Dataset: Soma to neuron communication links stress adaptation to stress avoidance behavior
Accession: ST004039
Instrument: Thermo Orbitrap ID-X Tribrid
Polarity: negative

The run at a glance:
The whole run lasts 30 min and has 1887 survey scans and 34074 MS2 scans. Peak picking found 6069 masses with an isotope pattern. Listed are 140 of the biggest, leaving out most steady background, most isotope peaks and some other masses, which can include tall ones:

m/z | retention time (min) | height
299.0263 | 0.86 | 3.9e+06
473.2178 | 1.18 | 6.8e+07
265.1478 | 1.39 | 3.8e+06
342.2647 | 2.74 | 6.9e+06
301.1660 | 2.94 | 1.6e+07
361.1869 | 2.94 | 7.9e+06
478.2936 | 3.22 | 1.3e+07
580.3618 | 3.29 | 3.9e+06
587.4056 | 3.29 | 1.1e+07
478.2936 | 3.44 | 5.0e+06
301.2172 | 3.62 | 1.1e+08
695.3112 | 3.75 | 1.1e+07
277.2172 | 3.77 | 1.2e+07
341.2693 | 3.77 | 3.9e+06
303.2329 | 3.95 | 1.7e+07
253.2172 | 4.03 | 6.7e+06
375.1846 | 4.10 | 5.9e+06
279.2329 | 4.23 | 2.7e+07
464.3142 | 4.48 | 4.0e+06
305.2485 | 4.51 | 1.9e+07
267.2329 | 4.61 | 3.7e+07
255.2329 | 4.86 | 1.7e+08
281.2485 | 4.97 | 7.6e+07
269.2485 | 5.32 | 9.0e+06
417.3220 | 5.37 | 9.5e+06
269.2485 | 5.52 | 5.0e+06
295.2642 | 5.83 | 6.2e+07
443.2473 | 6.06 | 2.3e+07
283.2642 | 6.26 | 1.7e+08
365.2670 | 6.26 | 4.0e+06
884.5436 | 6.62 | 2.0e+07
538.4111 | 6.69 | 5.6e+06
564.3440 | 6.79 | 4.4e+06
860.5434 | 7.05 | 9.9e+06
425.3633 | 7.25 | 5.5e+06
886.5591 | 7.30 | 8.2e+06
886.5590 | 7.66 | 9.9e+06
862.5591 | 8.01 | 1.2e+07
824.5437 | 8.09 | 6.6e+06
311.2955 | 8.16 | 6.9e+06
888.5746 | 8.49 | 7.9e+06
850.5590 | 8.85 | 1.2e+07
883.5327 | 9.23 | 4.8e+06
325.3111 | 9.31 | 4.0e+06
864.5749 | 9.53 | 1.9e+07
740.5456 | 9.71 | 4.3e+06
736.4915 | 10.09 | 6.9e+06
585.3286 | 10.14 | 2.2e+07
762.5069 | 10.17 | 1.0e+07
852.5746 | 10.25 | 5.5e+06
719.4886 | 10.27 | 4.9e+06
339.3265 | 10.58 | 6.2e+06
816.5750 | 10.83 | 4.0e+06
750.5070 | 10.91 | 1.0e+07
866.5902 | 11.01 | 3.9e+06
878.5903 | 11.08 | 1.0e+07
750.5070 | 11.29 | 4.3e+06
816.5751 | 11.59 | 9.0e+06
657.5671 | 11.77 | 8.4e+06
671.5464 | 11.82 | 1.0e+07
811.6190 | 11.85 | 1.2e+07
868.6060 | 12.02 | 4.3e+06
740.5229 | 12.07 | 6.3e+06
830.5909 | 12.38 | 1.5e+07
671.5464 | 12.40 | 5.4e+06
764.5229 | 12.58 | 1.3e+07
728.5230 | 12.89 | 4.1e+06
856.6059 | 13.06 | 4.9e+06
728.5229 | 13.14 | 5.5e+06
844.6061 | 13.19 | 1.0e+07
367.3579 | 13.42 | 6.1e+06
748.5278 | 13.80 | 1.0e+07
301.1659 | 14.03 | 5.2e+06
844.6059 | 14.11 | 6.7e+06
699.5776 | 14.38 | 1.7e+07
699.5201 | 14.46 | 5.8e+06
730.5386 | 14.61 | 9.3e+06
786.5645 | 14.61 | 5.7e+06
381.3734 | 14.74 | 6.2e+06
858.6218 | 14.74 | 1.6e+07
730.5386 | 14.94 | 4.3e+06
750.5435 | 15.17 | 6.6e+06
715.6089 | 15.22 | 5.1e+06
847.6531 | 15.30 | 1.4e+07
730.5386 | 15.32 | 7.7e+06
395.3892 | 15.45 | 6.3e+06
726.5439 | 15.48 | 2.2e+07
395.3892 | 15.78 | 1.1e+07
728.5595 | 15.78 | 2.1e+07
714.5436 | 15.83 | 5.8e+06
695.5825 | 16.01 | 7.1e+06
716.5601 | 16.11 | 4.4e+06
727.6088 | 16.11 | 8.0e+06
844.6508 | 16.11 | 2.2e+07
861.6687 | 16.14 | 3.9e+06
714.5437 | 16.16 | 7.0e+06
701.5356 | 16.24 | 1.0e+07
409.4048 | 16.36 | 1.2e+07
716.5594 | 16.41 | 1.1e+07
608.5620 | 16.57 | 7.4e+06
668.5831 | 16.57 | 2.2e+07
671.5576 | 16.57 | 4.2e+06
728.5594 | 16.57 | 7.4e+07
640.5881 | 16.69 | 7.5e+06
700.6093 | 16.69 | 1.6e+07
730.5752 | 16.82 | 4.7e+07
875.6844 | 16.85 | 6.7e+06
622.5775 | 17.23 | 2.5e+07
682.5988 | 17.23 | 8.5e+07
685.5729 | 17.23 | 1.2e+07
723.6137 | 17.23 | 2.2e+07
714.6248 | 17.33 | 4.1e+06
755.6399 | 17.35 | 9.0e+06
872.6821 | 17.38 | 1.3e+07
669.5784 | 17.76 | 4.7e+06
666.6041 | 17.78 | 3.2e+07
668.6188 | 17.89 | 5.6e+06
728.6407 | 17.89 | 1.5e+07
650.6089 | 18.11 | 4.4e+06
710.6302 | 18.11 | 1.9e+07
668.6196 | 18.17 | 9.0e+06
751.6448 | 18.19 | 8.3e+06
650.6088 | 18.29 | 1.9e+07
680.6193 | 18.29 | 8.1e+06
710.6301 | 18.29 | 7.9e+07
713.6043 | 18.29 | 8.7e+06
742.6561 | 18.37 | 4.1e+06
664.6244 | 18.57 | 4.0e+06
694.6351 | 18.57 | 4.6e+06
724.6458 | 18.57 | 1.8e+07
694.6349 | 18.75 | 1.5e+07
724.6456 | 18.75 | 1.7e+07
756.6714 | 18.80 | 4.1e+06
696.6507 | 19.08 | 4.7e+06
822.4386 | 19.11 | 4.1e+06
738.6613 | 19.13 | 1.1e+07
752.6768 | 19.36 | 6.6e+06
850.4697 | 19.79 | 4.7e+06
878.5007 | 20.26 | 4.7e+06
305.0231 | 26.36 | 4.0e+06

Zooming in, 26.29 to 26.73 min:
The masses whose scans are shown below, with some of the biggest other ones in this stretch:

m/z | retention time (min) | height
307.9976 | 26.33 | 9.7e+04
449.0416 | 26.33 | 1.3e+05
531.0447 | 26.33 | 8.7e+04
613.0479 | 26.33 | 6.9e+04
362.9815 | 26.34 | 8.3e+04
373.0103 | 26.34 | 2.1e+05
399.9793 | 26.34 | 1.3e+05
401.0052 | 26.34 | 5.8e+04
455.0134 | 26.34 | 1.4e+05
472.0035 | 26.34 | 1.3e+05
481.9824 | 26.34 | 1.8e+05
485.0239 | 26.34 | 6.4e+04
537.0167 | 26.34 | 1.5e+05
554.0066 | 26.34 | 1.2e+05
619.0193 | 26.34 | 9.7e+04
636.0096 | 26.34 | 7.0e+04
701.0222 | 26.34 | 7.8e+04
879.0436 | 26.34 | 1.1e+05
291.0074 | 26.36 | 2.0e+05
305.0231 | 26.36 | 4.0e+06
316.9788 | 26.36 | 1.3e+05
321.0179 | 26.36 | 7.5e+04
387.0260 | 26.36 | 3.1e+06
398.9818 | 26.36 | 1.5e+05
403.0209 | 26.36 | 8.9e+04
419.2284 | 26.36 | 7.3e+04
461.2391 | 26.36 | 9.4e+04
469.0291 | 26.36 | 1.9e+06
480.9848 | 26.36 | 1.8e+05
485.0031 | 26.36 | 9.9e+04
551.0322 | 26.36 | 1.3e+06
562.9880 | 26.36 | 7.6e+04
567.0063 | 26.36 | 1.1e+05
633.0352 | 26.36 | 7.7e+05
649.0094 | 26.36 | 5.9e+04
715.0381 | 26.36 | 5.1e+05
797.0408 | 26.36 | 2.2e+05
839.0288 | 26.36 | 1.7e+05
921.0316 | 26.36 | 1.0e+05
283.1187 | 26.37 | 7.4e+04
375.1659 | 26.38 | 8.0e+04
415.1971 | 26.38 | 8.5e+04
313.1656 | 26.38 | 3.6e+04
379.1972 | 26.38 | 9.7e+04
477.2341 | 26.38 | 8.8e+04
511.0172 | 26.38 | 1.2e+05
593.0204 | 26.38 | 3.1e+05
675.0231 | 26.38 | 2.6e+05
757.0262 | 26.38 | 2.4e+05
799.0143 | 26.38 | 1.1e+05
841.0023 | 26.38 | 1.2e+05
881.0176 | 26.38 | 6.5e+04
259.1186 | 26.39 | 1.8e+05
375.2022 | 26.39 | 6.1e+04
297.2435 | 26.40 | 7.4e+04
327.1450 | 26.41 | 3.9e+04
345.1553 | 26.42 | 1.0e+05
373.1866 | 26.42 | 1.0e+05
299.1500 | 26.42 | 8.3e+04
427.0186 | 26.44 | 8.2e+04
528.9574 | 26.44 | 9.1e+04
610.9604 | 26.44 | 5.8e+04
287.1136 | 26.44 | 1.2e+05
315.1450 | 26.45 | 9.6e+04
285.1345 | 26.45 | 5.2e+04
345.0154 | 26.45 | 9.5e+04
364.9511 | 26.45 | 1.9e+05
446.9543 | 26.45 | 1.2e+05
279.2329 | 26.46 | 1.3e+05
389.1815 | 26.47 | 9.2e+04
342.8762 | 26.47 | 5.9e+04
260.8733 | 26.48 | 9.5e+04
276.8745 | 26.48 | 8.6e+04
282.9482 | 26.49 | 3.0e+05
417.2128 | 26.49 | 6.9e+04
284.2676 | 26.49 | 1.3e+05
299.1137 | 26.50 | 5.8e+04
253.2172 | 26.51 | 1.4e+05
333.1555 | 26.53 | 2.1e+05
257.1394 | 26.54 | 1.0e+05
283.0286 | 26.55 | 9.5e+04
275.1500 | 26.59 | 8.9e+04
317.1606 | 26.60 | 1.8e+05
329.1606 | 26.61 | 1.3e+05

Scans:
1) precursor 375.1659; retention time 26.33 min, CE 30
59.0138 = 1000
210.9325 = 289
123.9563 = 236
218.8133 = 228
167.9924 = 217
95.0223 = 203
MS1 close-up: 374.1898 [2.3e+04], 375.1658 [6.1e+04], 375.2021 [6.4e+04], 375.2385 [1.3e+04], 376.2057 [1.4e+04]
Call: Ion formula probably C17H27O9-. A better scan would help confirm this. The spectrum may be mixed.

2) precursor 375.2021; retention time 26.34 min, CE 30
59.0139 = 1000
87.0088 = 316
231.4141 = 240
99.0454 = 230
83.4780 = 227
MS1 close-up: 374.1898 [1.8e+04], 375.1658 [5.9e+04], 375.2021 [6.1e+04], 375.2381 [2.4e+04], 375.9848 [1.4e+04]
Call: The ion is C18H31O8-. The spectrum may be mixed.
Peak assignments: 59.0139 C2H3O2- | 87.0088 C3H3O3- | 99.0454 C5H7O2-

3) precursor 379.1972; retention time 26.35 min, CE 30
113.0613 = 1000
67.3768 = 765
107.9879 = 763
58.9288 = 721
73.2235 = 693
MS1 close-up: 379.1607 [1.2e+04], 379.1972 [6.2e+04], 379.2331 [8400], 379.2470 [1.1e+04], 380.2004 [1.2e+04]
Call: Ion formula probably C17H31O9-. A better scan would help confirm this. Much of the strong signal is not assigned to this ion.

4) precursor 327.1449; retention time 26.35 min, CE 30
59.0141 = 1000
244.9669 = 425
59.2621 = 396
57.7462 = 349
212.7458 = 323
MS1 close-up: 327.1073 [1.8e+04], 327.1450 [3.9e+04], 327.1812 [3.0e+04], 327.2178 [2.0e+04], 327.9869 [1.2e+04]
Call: Ion formula probably C16H23O7-. A better scan would help confirm this. Much of the strong signal is not assigned to this ion. The spectrum may be mixed.

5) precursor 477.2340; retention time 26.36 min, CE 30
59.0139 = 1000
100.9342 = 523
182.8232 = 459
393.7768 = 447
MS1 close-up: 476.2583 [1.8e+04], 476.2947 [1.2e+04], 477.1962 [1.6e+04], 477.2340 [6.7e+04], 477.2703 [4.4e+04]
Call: Ion formula probably C22H37O11-. A better scan would help confirm this. Much of the strong signal is not assigned to this ion. The spectrum may be mixed.

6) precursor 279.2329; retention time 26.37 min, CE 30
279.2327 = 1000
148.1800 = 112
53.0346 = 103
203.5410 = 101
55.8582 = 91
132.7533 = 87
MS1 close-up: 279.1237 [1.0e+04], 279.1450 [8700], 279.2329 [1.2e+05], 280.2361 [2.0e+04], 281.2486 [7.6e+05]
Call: The ion is C18H31O2-. A better scan would help confirm this.

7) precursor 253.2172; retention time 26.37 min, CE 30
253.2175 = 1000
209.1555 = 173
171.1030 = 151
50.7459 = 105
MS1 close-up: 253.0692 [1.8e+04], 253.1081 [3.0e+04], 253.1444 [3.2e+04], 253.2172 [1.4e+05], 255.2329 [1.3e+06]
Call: Likely the lipid FA 16:1 (C16H30O2, [M-H]-).

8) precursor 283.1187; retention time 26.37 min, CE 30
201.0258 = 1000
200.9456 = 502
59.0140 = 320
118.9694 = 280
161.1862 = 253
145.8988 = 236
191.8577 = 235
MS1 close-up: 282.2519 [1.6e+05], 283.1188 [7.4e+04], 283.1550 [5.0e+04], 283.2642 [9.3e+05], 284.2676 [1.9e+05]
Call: Ion formula probably C14H19O6-. This ion alone may not settle the call. The spectrum may be mixed.

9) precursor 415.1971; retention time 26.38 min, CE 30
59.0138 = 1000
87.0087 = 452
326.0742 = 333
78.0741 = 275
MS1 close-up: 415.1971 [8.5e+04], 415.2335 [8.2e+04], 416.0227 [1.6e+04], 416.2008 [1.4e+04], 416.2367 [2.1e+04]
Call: The ion is C20H31O9-. A better scan would help confirm this. The spectrum may be mixed.
Peak assignments: 59.0138 C2H3O2- | 87.0087 C3H3O3-

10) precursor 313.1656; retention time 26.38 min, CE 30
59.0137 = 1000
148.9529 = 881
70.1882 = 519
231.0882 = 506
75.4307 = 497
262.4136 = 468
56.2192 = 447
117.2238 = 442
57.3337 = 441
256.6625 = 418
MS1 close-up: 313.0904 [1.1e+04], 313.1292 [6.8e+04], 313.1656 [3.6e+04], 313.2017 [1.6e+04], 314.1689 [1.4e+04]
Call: Ion formula probably C16H25O6-. Much of the strong signal is not assigned to this ion. The spectrum may be mixed.

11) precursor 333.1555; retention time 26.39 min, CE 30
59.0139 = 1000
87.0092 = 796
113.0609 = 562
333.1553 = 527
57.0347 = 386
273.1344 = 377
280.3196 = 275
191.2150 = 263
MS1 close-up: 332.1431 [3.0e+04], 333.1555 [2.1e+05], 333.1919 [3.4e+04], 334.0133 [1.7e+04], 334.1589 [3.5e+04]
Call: Ion formula probably C15H25O8-.
Peak assignments: 57.0347 C3H5O- | 59.0139 C2H3O2- | 87.0092 C3H3O3- | 113.0609 C6H9O2- | 273.1344 C13H21O6- (C2H4O2 lost) | 333.1553 C15H25O8- precursor

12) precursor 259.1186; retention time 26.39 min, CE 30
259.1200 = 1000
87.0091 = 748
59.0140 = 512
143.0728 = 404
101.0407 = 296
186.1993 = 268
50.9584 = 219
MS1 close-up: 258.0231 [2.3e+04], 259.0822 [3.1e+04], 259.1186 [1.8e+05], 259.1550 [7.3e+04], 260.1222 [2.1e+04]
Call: The ion is C12H19O6-. A better scan would help confirm this.
Structure candidates for C12H20O6 [M-H]-, most likely first: 8-[(2S,4S)-2,4-dihydroxy-3-oxooxolan-2-yl]octanoic acid, O=C(O)CCCCCCCC1(O)OCC(O)C1=O 0.15 | 2-heptan-3-yl-1,3-dioxolane-4,5-dicarboxylic acid, CCCCC(CC)C1OC(C(=O)O)C(C(=O)O)O1 0.03 | not listed 0.82
Peak assignments: 59.0140 C2H3O2- | 87.0091 C3H3O3- (C9H16O3 lost) | 259.1200 C12H19O6- precursor

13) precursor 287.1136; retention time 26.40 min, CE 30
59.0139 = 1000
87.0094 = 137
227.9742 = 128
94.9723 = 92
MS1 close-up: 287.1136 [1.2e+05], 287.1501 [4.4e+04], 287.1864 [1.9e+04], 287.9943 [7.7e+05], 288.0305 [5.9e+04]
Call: Ion formula probably C13H19O7-.
Peak assignments: 59.0139 C2H3O2- | 87.0094 C3H3O3-

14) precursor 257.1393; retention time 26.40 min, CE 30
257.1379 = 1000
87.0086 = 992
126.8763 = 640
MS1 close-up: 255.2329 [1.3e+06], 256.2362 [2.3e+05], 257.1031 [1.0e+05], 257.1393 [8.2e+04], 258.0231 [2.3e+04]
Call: Ion formula probably C13H21O5-. A better scan would help confirm this. The spectrum may be mixed.
Peak assignments: 87.0086 C3H3O3- (C10H18O2 lost) | 257.1379 C13H21O5- precursor

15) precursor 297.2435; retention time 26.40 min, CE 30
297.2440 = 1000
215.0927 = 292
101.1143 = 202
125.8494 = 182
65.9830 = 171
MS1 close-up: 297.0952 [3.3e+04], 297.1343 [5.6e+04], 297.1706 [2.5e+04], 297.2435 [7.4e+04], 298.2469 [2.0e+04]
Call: Ion formula probably C18H33O3-. A better scan would help confirm this. The spectrum may be mixed.

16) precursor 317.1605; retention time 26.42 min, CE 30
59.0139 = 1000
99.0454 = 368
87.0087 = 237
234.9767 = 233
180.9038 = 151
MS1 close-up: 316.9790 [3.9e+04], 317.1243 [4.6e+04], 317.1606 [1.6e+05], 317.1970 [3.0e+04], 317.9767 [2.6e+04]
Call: Ion formula probably C15H25O7-.
Peak assignments: 59.0139 C2H3O2- | 87.0087 C3H3O3- | 99.0454 C5H7O2-

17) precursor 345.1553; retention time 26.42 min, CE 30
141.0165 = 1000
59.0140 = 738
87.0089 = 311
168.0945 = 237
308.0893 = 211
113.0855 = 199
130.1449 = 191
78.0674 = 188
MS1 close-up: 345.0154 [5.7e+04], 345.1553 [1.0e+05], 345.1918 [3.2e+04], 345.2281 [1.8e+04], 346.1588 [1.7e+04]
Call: Ion formula probably C16H25O8-. A better scan would help confirm this. Much of the strong signal is not assigned to this ion. The spectrum may be mixed.

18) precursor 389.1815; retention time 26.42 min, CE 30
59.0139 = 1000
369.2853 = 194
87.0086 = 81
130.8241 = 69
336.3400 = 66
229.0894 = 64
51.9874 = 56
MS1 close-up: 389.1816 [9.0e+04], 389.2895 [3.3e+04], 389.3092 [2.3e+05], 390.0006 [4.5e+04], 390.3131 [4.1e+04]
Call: The ion is C18H29O9-. A better scan would help confirm this. The spectrum may be mixed.
Peak assignments: 59.0139 C2H3O2- | 87.0086 C3H3O3-

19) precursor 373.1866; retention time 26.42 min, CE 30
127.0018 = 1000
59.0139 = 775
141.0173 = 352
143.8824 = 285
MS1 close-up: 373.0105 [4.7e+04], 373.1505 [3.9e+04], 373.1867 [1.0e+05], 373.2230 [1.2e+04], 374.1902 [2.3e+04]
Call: Ion formula probably C18H29O8-. A better scan would help confirm this. Much of the strong signal is not assigned to this ion. The spectrum may be mixed.

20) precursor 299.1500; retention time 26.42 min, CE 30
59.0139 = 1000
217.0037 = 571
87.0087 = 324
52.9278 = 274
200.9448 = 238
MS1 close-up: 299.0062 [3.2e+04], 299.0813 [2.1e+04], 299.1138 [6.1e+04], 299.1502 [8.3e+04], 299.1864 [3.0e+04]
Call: Ion formula probably C15H23O6-. A better scan would help confirm this. The spectrum may be mixed.
Peak assignments: 59.0139 C2H3O2- | 87.0087 C3H3O3-

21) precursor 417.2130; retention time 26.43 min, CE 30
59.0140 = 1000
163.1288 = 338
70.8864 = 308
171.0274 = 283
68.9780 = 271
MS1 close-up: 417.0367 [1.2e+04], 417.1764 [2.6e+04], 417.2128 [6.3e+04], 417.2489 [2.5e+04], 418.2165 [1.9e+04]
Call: Ion formula probably C20H33O9-. A better scan would help confirm this. Much of the strong signal is not assigned to this ion. The spectrum may be mixed.

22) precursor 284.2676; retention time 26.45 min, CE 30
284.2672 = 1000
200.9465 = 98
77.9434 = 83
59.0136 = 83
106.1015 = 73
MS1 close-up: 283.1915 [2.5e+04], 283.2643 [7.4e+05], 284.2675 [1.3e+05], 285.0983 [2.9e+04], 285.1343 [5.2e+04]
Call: Ion formula probably C18H35O2-. The selected precursor is its M+1 isotope peak.

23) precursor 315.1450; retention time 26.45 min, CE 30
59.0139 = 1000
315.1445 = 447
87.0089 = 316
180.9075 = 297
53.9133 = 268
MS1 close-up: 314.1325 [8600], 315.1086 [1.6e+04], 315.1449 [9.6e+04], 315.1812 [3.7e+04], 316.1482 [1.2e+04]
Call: Ion formula probably C15H23O7-. A better scan would help confirm this.
Peak assignments: 59.0139 C2H3O2- | 87.0089 C3H3O3- | 315.1445 C15H23O7- precursor

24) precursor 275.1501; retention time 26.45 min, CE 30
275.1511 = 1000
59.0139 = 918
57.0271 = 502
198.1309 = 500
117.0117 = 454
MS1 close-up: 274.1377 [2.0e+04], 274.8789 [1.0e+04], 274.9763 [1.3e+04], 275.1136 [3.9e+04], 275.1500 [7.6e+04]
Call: Ion formula probably C13H23O6-. A better scan would help confirm this. The spectrum may be mixed.

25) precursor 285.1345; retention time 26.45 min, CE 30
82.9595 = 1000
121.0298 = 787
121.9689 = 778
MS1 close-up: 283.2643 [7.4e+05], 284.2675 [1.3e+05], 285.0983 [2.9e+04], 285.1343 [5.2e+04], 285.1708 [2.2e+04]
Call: The ion is C14H21O6-. A better scan would help confirm this. The spectrum may be mixed.

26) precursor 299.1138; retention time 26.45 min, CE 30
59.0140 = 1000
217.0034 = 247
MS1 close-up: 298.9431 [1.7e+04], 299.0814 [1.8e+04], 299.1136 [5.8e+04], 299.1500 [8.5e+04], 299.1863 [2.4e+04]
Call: Ion formula probably C14H19O7-. This ion alone may not settle the call. The spectrum may be mixed.
Peak assignments: 59.0140 C2H3O2-

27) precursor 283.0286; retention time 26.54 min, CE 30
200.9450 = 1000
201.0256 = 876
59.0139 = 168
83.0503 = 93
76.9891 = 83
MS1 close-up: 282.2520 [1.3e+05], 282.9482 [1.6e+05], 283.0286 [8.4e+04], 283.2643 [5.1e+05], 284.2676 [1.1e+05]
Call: No formula scored well. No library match. The spectrum may be mixed.

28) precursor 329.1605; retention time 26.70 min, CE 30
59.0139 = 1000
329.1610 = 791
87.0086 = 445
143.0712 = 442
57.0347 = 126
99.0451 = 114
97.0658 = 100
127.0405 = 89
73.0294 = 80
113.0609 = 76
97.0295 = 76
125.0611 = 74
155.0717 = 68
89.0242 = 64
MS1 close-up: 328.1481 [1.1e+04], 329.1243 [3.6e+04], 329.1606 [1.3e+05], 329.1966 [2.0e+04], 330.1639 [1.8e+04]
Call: The ion is C16H25O7-.
Peak assignments: 57.0347 C3H5O- | 59.0139 C2H3O2- | 73.0294 C3H5O2- | 87.0086 C3H3O3- | 89.0242 C3H5O3- | 97.0295 C5H5O2- | 97.0658 C6H9O- | 99.0451 C5H7O2- | 113.0609 C6H9O2- | 125.0611 C7H9O2- | 127.0405 C6H7O3- | 143.0712 C7H11O3- (C9H14O4 lost) | 155.0717 C8H11O3- (C8H14O4 lost) | 329.1610 C16H25O7- precursor

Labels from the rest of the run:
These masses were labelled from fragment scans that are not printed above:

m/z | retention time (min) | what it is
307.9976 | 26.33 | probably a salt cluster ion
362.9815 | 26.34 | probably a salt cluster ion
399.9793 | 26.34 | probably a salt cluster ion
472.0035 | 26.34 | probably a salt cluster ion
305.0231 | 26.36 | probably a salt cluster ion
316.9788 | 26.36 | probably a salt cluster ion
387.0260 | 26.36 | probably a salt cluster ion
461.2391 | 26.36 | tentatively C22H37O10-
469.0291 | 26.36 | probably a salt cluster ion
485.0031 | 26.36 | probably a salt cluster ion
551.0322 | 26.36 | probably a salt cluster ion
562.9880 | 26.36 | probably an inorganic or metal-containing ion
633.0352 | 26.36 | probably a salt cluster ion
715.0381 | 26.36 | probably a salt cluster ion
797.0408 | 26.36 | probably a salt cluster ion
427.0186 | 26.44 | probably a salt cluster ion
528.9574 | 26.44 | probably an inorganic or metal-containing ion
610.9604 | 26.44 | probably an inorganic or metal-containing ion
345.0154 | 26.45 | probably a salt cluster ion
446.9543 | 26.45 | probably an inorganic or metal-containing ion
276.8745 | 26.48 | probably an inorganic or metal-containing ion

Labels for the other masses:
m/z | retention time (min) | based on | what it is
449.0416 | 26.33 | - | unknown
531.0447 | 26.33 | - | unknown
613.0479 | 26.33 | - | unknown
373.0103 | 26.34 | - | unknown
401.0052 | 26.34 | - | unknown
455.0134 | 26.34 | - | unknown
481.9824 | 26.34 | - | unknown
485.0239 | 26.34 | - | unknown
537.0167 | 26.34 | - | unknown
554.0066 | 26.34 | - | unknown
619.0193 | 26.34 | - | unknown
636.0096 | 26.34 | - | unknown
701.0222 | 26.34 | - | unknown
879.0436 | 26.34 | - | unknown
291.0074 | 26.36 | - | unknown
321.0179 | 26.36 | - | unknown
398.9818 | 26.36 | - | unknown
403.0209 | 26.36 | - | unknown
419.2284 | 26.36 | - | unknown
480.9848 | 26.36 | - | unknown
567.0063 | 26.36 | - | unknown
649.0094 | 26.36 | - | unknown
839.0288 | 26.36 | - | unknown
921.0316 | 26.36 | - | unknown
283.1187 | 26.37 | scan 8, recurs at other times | tentatively C14H19O6- (the spectrum may be mixed) (perhaps background, or a peak's tail)
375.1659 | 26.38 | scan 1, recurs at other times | tentatively C17H27O9- (the spectrum may be mixed) (perhaps background, or a peak's tail)
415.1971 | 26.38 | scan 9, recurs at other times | probably C20H31O9- (the spectrum may be mixed) (perhaps background, or a peak's tail)
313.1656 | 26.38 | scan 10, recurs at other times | tentatively C16H25O6- (the spectrum may be mixed) (perhaps background, or a peak's tail)
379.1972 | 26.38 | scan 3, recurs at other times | tentatively C17H31O9- (the spectrum may be mixed) (perhaps background, or a peak's tail)
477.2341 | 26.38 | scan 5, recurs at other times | tentatively C22H37O11- (the spectrum may be mixed) (perhaps background, or a peak's tail)
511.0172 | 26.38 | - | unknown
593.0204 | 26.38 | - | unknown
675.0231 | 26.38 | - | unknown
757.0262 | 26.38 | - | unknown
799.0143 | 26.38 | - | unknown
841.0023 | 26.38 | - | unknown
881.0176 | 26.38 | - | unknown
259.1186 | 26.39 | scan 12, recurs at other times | probably C12H19O6- (perhaps background, or a peak's tail)
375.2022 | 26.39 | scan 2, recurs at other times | C18H31O8- (the spectrum may be mixed) (perhaps background, or a peak's tail)
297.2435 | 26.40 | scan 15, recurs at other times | tentatively C18H33O3- (the spectrum may be mixed) (perhaps background, or a peak's tail)
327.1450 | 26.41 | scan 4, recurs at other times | tentatively C16H23O7- (the spectrum may be mixed) (perhaps background, or a peak's tail)
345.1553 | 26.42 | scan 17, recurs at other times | tentatively C16H25O8- (the spectrum may be mixed) (perhaps background, or a peak's tail)
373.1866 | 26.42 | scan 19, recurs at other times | tentatively C18H29O8- (the spectrum may be mixed) (perhaps background, or a peak's tail)
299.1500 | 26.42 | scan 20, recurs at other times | tentatively C15H23O6- (the spectrum may be mixed) (perhaps background, or a peak's tail)
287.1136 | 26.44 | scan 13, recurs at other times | tentatively C13H19O7- (perhaps background, or a peak's tail)
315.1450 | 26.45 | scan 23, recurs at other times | tentatively C15H23O7- (perhaps background, or a peak's tail)
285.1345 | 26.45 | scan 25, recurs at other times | probably C14H21O6- (the spectrum may be mixed) (perhaps background, or a peak's tail)
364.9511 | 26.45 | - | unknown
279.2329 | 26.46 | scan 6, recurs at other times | probably C18H31O2- (perhaps background, or a peak's tail)
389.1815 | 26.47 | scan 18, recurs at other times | probably C18H29O9- (the spectrum may be mixed) (perhaps background, or a peak's tail)
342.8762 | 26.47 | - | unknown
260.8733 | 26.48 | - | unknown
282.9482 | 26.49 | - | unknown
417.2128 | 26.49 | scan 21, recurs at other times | tentatively C20H33O9- (the spectrum may be mixed) (perhaps background, or a peak's tail)
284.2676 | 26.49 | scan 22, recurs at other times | perhaps an isotope peak of C18H35O2- (perhaps background, or a peak's tail)
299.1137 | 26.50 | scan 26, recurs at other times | tentatively C14H19O7- (the spectrum may be mixed) (perhaps background, or a peak's tail)
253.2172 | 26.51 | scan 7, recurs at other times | likely FA 16:1, C16H30O2 [M-H]- (perhaps background, or a peak's tail)
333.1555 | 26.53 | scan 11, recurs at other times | tentatively C15H25O8- (perhaps background, or a peak's tail)
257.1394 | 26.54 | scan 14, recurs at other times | tentatively C13H21O5- (the spectrum may be mixed) (perhaps background, or a peak's tail)
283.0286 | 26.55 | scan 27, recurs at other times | unknown (perhaps background, or a peak's tail)
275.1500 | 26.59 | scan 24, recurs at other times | tentatively C13H23O6- (the spectrum may be mixed) (perhaps background, or a peak's tail)
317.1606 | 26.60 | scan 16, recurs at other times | tentatively C15H25O7- (perhaps background, or a peak's tail)
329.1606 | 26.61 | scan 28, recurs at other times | C16H25O7- (perhaps background, or a peak's tail)